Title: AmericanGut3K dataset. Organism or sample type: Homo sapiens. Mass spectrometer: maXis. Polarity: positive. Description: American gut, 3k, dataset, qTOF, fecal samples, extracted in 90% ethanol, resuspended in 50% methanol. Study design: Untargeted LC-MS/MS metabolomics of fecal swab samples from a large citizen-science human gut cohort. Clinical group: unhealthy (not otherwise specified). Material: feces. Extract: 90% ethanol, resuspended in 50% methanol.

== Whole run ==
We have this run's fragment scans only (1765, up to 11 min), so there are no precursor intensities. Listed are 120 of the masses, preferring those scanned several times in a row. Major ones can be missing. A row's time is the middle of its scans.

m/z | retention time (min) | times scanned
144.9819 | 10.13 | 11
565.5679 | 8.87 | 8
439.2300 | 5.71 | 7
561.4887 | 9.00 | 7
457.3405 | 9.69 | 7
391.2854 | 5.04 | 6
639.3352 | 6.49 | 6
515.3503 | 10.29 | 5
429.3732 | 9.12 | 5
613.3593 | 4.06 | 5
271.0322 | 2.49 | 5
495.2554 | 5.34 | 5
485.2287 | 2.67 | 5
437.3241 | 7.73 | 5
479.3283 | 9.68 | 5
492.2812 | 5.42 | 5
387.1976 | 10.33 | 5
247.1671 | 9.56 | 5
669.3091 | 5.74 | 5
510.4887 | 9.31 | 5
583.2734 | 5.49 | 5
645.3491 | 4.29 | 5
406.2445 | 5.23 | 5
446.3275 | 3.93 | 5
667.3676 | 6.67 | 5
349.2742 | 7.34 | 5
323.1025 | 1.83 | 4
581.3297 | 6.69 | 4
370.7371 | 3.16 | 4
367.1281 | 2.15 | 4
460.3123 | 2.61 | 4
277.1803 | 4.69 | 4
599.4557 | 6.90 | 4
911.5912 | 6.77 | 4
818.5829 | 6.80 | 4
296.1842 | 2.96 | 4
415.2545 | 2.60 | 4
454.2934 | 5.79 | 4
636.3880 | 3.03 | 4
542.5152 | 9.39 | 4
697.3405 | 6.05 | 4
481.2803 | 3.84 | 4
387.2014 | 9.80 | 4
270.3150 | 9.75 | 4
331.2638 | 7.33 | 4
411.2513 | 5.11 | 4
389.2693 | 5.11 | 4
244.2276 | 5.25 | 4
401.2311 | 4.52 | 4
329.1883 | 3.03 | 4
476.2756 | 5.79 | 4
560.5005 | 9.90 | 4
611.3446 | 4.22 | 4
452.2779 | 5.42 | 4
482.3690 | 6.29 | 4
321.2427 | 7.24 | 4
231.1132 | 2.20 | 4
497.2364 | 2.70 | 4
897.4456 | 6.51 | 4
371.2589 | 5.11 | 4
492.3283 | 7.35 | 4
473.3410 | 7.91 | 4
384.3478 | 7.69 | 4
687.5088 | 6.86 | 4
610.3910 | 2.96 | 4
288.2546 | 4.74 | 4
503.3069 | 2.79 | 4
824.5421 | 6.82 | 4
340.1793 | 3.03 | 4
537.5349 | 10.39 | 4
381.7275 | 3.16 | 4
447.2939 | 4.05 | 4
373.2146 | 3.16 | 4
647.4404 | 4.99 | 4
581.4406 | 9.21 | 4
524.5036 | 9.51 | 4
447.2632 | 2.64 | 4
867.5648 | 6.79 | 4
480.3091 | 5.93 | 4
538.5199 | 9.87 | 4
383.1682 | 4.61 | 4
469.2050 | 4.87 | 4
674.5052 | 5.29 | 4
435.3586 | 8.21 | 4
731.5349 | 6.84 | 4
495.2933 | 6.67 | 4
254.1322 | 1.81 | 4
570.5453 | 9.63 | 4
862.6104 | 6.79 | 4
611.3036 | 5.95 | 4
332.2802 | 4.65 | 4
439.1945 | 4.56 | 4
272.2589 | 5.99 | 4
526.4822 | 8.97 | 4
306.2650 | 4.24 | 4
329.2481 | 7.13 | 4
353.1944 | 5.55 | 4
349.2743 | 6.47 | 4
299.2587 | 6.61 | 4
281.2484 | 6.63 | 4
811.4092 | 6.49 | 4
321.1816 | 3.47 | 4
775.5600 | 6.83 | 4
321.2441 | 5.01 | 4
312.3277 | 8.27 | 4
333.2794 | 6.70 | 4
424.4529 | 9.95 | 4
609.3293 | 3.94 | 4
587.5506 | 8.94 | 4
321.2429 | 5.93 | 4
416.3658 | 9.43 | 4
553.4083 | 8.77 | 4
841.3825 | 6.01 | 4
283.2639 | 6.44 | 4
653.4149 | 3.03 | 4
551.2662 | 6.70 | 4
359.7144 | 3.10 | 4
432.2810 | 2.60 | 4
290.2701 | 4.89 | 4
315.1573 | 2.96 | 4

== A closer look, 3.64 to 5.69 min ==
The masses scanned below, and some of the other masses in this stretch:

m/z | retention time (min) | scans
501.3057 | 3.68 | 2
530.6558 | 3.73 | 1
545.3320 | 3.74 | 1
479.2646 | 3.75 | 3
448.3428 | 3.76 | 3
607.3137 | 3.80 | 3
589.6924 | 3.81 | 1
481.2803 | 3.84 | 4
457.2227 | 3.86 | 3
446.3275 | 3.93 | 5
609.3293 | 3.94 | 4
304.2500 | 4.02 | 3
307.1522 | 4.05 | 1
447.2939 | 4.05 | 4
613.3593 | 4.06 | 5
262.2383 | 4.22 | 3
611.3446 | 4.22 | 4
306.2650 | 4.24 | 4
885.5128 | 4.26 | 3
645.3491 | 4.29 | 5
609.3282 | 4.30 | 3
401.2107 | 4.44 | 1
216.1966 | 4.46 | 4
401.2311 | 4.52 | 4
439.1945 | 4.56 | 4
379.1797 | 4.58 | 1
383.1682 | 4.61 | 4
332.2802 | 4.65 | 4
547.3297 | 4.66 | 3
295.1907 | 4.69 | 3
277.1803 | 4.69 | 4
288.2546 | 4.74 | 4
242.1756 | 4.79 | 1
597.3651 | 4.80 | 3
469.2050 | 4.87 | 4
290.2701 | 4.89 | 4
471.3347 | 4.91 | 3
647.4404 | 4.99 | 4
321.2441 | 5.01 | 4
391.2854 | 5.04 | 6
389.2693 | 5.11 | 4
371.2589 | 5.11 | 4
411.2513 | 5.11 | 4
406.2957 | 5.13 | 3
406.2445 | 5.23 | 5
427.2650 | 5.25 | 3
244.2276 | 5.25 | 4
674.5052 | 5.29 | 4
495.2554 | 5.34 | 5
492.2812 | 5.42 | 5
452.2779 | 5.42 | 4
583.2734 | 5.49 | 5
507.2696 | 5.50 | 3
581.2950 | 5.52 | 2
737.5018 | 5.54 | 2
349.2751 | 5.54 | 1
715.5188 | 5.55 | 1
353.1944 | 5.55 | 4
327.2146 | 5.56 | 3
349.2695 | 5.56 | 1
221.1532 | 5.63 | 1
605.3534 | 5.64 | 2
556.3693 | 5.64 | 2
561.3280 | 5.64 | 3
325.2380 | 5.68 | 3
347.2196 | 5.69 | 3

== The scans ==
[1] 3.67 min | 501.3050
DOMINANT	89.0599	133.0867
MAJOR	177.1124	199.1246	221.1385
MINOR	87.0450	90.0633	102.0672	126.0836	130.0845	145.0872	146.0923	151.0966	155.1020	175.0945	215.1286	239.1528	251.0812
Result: Best ion formula, uncertain: C26H45O9+. This ion alone may not settle the call.

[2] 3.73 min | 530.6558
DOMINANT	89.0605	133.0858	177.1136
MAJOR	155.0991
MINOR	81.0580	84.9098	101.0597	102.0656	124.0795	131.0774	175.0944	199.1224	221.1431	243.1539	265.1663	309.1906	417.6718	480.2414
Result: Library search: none. No formula scored well. Low-mass fragments fit 102.0656 C3H8N3O+, 89.0605 C4H9O2+.

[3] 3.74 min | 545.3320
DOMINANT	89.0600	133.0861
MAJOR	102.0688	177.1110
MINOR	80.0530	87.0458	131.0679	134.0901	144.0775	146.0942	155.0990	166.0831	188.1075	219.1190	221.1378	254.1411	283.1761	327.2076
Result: Best ion formula, uncertain: C28H49O10+. This scan alone may not settle the call. (p = 0.79).
Annotated peaks:
  m/z 89.0600 C4H9O2+
  m/z 177.1110 C8H17O4+
  m/z 221.1378 C10H21O5+
  m/z 283.1761 C12H27O7+

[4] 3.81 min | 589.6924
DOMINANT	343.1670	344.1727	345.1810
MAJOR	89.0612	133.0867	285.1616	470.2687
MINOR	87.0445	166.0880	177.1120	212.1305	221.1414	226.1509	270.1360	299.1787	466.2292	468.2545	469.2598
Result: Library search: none. No formula scored well. Low-mass fragments fit 87.0445 C4H7O2+.

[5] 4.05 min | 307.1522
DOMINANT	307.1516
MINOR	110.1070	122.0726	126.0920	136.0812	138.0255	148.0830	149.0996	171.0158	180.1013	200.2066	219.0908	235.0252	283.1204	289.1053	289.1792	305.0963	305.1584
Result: Best ion formula, uncertain: C15H24NaO5+. The call may need more than this one scan. Much of the strong signal is not assigned to this ion.

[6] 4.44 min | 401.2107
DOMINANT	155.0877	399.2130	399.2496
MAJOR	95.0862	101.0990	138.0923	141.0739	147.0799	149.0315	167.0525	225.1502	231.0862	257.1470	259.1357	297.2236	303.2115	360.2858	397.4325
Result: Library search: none. No formula scored well. Low-mass fragments fit 95.0862 C7H11+.

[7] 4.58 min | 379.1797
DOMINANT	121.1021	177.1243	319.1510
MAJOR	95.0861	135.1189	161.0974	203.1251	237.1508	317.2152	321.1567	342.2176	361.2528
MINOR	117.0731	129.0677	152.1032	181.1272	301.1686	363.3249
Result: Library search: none. No formula scored well. Low-mass fragments fit 95.0861 C7H11+.

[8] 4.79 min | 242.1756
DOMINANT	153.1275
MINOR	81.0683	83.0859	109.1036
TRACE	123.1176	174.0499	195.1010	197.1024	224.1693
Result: Best ion formula, uncertain: C13H24NO3+. (p = 0.90).
Annotated peaks:
  m/z 83.0859 C6H11+ (C7H13NO3 lost)
  m/z 153.1275 C10H17O+ (C3H7NO2 lost)

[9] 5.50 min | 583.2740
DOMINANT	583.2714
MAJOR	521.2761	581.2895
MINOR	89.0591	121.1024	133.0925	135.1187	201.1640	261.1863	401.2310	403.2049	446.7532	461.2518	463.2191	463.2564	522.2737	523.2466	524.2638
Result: Best ion formula, uncertain: C27H44NaO12+. This scan alone may not settle the call.

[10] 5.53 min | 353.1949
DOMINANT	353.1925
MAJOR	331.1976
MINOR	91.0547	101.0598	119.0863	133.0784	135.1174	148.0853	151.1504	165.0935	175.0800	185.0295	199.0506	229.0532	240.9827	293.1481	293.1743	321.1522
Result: Best ion formula, uncertain: C17H30NaO6+. This scan alone may not settle the call.

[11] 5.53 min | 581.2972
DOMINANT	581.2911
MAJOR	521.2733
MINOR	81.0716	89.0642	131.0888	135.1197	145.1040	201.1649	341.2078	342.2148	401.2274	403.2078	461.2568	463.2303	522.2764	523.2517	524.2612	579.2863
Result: Best ion formula, uncertain: C30H45O11+. This scan alone may not settle the call.

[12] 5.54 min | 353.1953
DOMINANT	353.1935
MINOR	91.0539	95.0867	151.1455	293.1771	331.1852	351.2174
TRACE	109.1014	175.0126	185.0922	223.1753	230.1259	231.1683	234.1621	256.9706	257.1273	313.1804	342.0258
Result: Best ion formula, uncertain: C17H30NaO6+. This scan alone may not settle the call.

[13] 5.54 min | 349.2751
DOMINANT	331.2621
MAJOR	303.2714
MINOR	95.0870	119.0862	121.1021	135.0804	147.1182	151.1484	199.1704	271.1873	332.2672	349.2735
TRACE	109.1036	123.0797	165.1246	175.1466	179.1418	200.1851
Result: Best ion formula, uncertain: C22H37O3+. This scan alone may not settle the call. (p = 0.76).
Annotated peaks:
  m/z 119.0862 C9H11+
  m/z 123.0797 C8H11O+
  m/z 135.0804 C9H11O+
  m/z 151.1484 C11H19+ (C11H18O3 lost)
  m/z 179.1418 C12H19O+ (C10H18O2 lost)
  m/z 331.2621 C22H35O2+ (H2O lost)
  m/z 349.2735 C22H37O3+ precursor

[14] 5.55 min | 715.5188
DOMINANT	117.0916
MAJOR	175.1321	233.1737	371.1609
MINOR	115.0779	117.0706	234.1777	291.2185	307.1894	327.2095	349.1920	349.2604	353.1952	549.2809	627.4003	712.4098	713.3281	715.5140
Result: [M+H]+ of C36H74O13, probably PPG (12), CC(O)COC(C)COC(C)COC(C)COC(C)COC(C)COC(C)COC(C)COC(C)COC(C)COC(C)COC(C)CO. (p = 0.79). Likely class: Organooxygen compounds.
Possible structures for C36H74O13 [M+H]+ (probability):
  PPG (12), CC(O)COC(C)COC(C)COC(C)COC(C)COC(C)COC(C)COC(C)COC(C)COC(C)COC(C)COC(C)CO (0.79)
  other (0.21)
Annotated peaks:
  m/z 117.0706 C9H9+
  m/z 117.0916 C6H13O2+
  m/z 175.1321 C9H19O3+
  m/z 233.1737 C12H25O4+
  m/z 307.1894 C18H27O4+
  m/z 327.2095 C25H27+
  m/z 353.1952 C19H29O6+
  m/z 715.5140 C36H75O13+ precursor

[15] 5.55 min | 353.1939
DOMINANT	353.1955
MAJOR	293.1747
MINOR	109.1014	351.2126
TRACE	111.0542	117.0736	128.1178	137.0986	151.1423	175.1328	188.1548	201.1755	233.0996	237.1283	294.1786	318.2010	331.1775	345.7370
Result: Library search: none. No formula scored well. Low-mass fragments fit 109.1014 C8H13+.

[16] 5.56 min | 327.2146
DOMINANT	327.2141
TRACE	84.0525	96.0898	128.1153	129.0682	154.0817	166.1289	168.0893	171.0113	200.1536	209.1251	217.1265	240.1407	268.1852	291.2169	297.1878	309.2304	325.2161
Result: The ion is C16H32NaO5+. This ion alone may not settle the call.

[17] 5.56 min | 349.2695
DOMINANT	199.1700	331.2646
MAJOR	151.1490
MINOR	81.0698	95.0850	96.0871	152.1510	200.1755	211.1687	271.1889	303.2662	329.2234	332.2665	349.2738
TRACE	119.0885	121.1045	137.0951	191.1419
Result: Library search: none. No formula scored well. Low-mass fragments fit 95.0850 C7H11+, 81.0698 C6H9+.

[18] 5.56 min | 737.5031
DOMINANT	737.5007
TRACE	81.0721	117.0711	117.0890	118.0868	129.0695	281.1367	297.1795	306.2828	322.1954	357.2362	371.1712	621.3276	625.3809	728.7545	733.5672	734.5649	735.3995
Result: Comes out with scan 14, and together they fit one molecule, C36H74O13, as [M+H]+ there and [M+Na]+ here. The ion is then C36H74NaO13+.

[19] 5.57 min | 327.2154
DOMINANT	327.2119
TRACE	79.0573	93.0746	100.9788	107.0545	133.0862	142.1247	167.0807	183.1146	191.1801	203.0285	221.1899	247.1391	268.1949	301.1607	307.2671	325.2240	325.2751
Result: Best ion formula, uncertain: C16H32NaO5+. This ion alone may not settle the call.

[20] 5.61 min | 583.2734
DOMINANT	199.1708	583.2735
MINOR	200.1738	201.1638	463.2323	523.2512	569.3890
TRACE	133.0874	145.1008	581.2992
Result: Best ion formula, uncertain: C27H44NaO12+. This scan alone may not settle the call.

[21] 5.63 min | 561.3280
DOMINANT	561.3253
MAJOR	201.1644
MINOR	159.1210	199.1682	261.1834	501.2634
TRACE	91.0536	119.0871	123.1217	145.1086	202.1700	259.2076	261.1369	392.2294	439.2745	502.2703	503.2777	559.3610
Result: Best ion formula, uncertain: C26H50NaO11+. This scan alone may not settle the call. (p = 0.71).
Possible structures for C26H50O11 [M+Na]+ (probability):
  CCCCCCCCCC(=O)OCCOCCOCCOCCOCCOCCOCCOCC(=O)O (0.29)
  other (0.71)
Annotated peaks:
  m/z 91.0536 C7H7+
  m/z 199.1682 C12H23O2+
  m/z 201.1644 C15H21+
  m/z 501.2634 C23H42NaO10+ (C3H8O lost)
  m/z 561.3253 C26H50NaO11+ precursor

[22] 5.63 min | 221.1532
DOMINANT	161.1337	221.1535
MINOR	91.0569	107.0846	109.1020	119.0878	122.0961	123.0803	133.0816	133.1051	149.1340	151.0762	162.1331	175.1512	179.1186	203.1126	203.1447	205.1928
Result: The ion is C14H21O2+.

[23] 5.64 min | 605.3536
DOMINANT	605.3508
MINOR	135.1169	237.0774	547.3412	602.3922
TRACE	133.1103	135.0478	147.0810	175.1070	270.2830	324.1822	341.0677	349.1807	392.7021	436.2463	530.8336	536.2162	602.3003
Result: Best ion formula, uncertain: C28H54NaO12+. This scan alone may not settle the call.

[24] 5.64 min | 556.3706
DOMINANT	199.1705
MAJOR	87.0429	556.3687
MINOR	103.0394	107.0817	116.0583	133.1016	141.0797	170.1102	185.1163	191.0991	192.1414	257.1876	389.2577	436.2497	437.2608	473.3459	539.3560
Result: The ion is C26H54NO11+. This scan alone may not settle the call.

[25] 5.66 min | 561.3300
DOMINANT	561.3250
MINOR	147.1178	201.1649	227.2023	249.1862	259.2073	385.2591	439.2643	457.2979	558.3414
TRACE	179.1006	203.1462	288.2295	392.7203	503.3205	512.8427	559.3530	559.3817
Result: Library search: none. No formula scored well.

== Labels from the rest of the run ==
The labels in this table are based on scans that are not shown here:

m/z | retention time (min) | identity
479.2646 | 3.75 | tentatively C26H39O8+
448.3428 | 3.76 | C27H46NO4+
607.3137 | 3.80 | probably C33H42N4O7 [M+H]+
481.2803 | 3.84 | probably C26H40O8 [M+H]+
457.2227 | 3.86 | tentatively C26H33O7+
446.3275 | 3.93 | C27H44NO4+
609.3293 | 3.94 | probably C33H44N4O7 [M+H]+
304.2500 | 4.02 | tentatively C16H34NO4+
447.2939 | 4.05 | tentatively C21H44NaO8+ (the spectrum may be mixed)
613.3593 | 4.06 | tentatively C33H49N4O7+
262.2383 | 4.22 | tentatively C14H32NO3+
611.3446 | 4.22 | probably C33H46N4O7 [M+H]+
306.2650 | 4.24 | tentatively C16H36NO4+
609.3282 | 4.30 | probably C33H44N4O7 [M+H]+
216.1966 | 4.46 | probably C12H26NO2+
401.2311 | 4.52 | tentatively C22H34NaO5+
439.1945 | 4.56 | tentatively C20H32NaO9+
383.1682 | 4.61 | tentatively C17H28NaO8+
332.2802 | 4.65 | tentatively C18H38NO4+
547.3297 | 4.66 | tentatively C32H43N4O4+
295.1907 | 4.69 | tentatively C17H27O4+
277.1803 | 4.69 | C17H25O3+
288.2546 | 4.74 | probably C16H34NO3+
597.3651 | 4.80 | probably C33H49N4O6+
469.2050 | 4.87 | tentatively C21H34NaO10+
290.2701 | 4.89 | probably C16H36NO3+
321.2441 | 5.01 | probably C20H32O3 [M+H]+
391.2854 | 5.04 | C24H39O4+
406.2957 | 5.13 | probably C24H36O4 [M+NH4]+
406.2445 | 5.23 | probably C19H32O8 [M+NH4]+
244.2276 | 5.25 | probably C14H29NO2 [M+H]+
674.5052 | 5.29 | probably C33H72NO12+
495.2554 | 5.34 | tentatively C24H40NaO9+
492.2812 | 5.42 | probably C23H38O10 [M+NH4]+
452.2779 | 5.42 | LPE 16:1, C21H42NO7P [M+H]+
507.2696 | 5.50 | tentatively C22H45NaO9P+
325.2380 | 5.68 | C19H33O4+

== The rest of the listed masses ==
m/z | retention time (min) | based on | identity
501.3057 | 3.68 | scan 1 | tentatively C26H45O9+
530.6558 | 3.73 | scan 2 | unlabelled
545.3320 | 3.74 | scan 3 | tentatively C28H49O10+
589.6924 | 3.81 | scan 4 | unlabelled
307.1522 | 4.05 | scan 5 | tentatively C15H24NaO5+ (the spectrum may be mixed)
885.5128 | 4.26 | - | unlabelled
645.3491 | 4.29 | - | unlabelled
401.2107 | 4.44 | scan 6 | unlabelled
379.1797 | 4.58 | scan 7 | unlabelled
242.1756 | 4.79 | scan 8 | tentatively C13H24NO3+
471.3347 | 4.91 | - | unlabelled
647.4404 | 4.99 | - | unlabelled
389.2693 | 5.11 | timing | probably [M+H]+ of the molecule that gives 406.2957 (C24H36O4)
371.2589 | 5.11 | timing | probably [M+H-H2O]+ of the molecule that gives 406.2957 (C24H36O4)
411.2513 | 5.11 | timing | probably [M+Na]+ of the molecule that gives 406.2957 (C24H36O4)
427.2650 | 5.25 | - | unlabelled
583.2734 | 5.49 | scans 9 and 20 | tentatively C27H44NaO12+
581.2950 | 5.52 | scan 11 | tentatively C30H45O11+
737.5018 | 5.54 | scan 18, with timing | probably [M+Na]+ of the molecule that gives 715.5188 (likely PPG (12)), usually a lab contaminant
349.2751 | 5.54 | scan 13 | tentatively C22H37O3+
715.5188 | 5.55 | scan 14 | likely PPG (12), C36H74O13 [M+H]+, usually a lab contaminant
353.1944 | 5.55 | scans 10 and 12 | tentatively C17H30NaO6+
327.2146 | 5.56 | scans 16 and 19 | probably C16H32NaO5+
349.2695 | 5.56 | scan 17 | unlabelled
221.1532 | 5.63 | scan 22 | probably C14H21O2+
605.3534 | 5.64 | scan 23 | tentatively C28H54NaO12+
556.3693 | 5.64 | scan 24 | probably C26H54NO11+
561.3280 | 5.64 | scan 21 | tentatively C26H50NaO11+
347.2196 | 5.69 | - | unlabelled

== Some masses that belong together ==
- At 5.13 min, 4 masses probably come from one molecule, C24H36O4: 406.2957 [M+NH4]+, 389.2693 [M+H]+, 411.2513 [M+Na]+ and 371.2589 [M+H-H2O]+.
- At 5.55 min, 2 masses probably come from one molecule, likely PPG (12) (C36H74O13), usually a lab contaminant: 715.5188 [M+H]+ and 737.5018 [M+Na]+.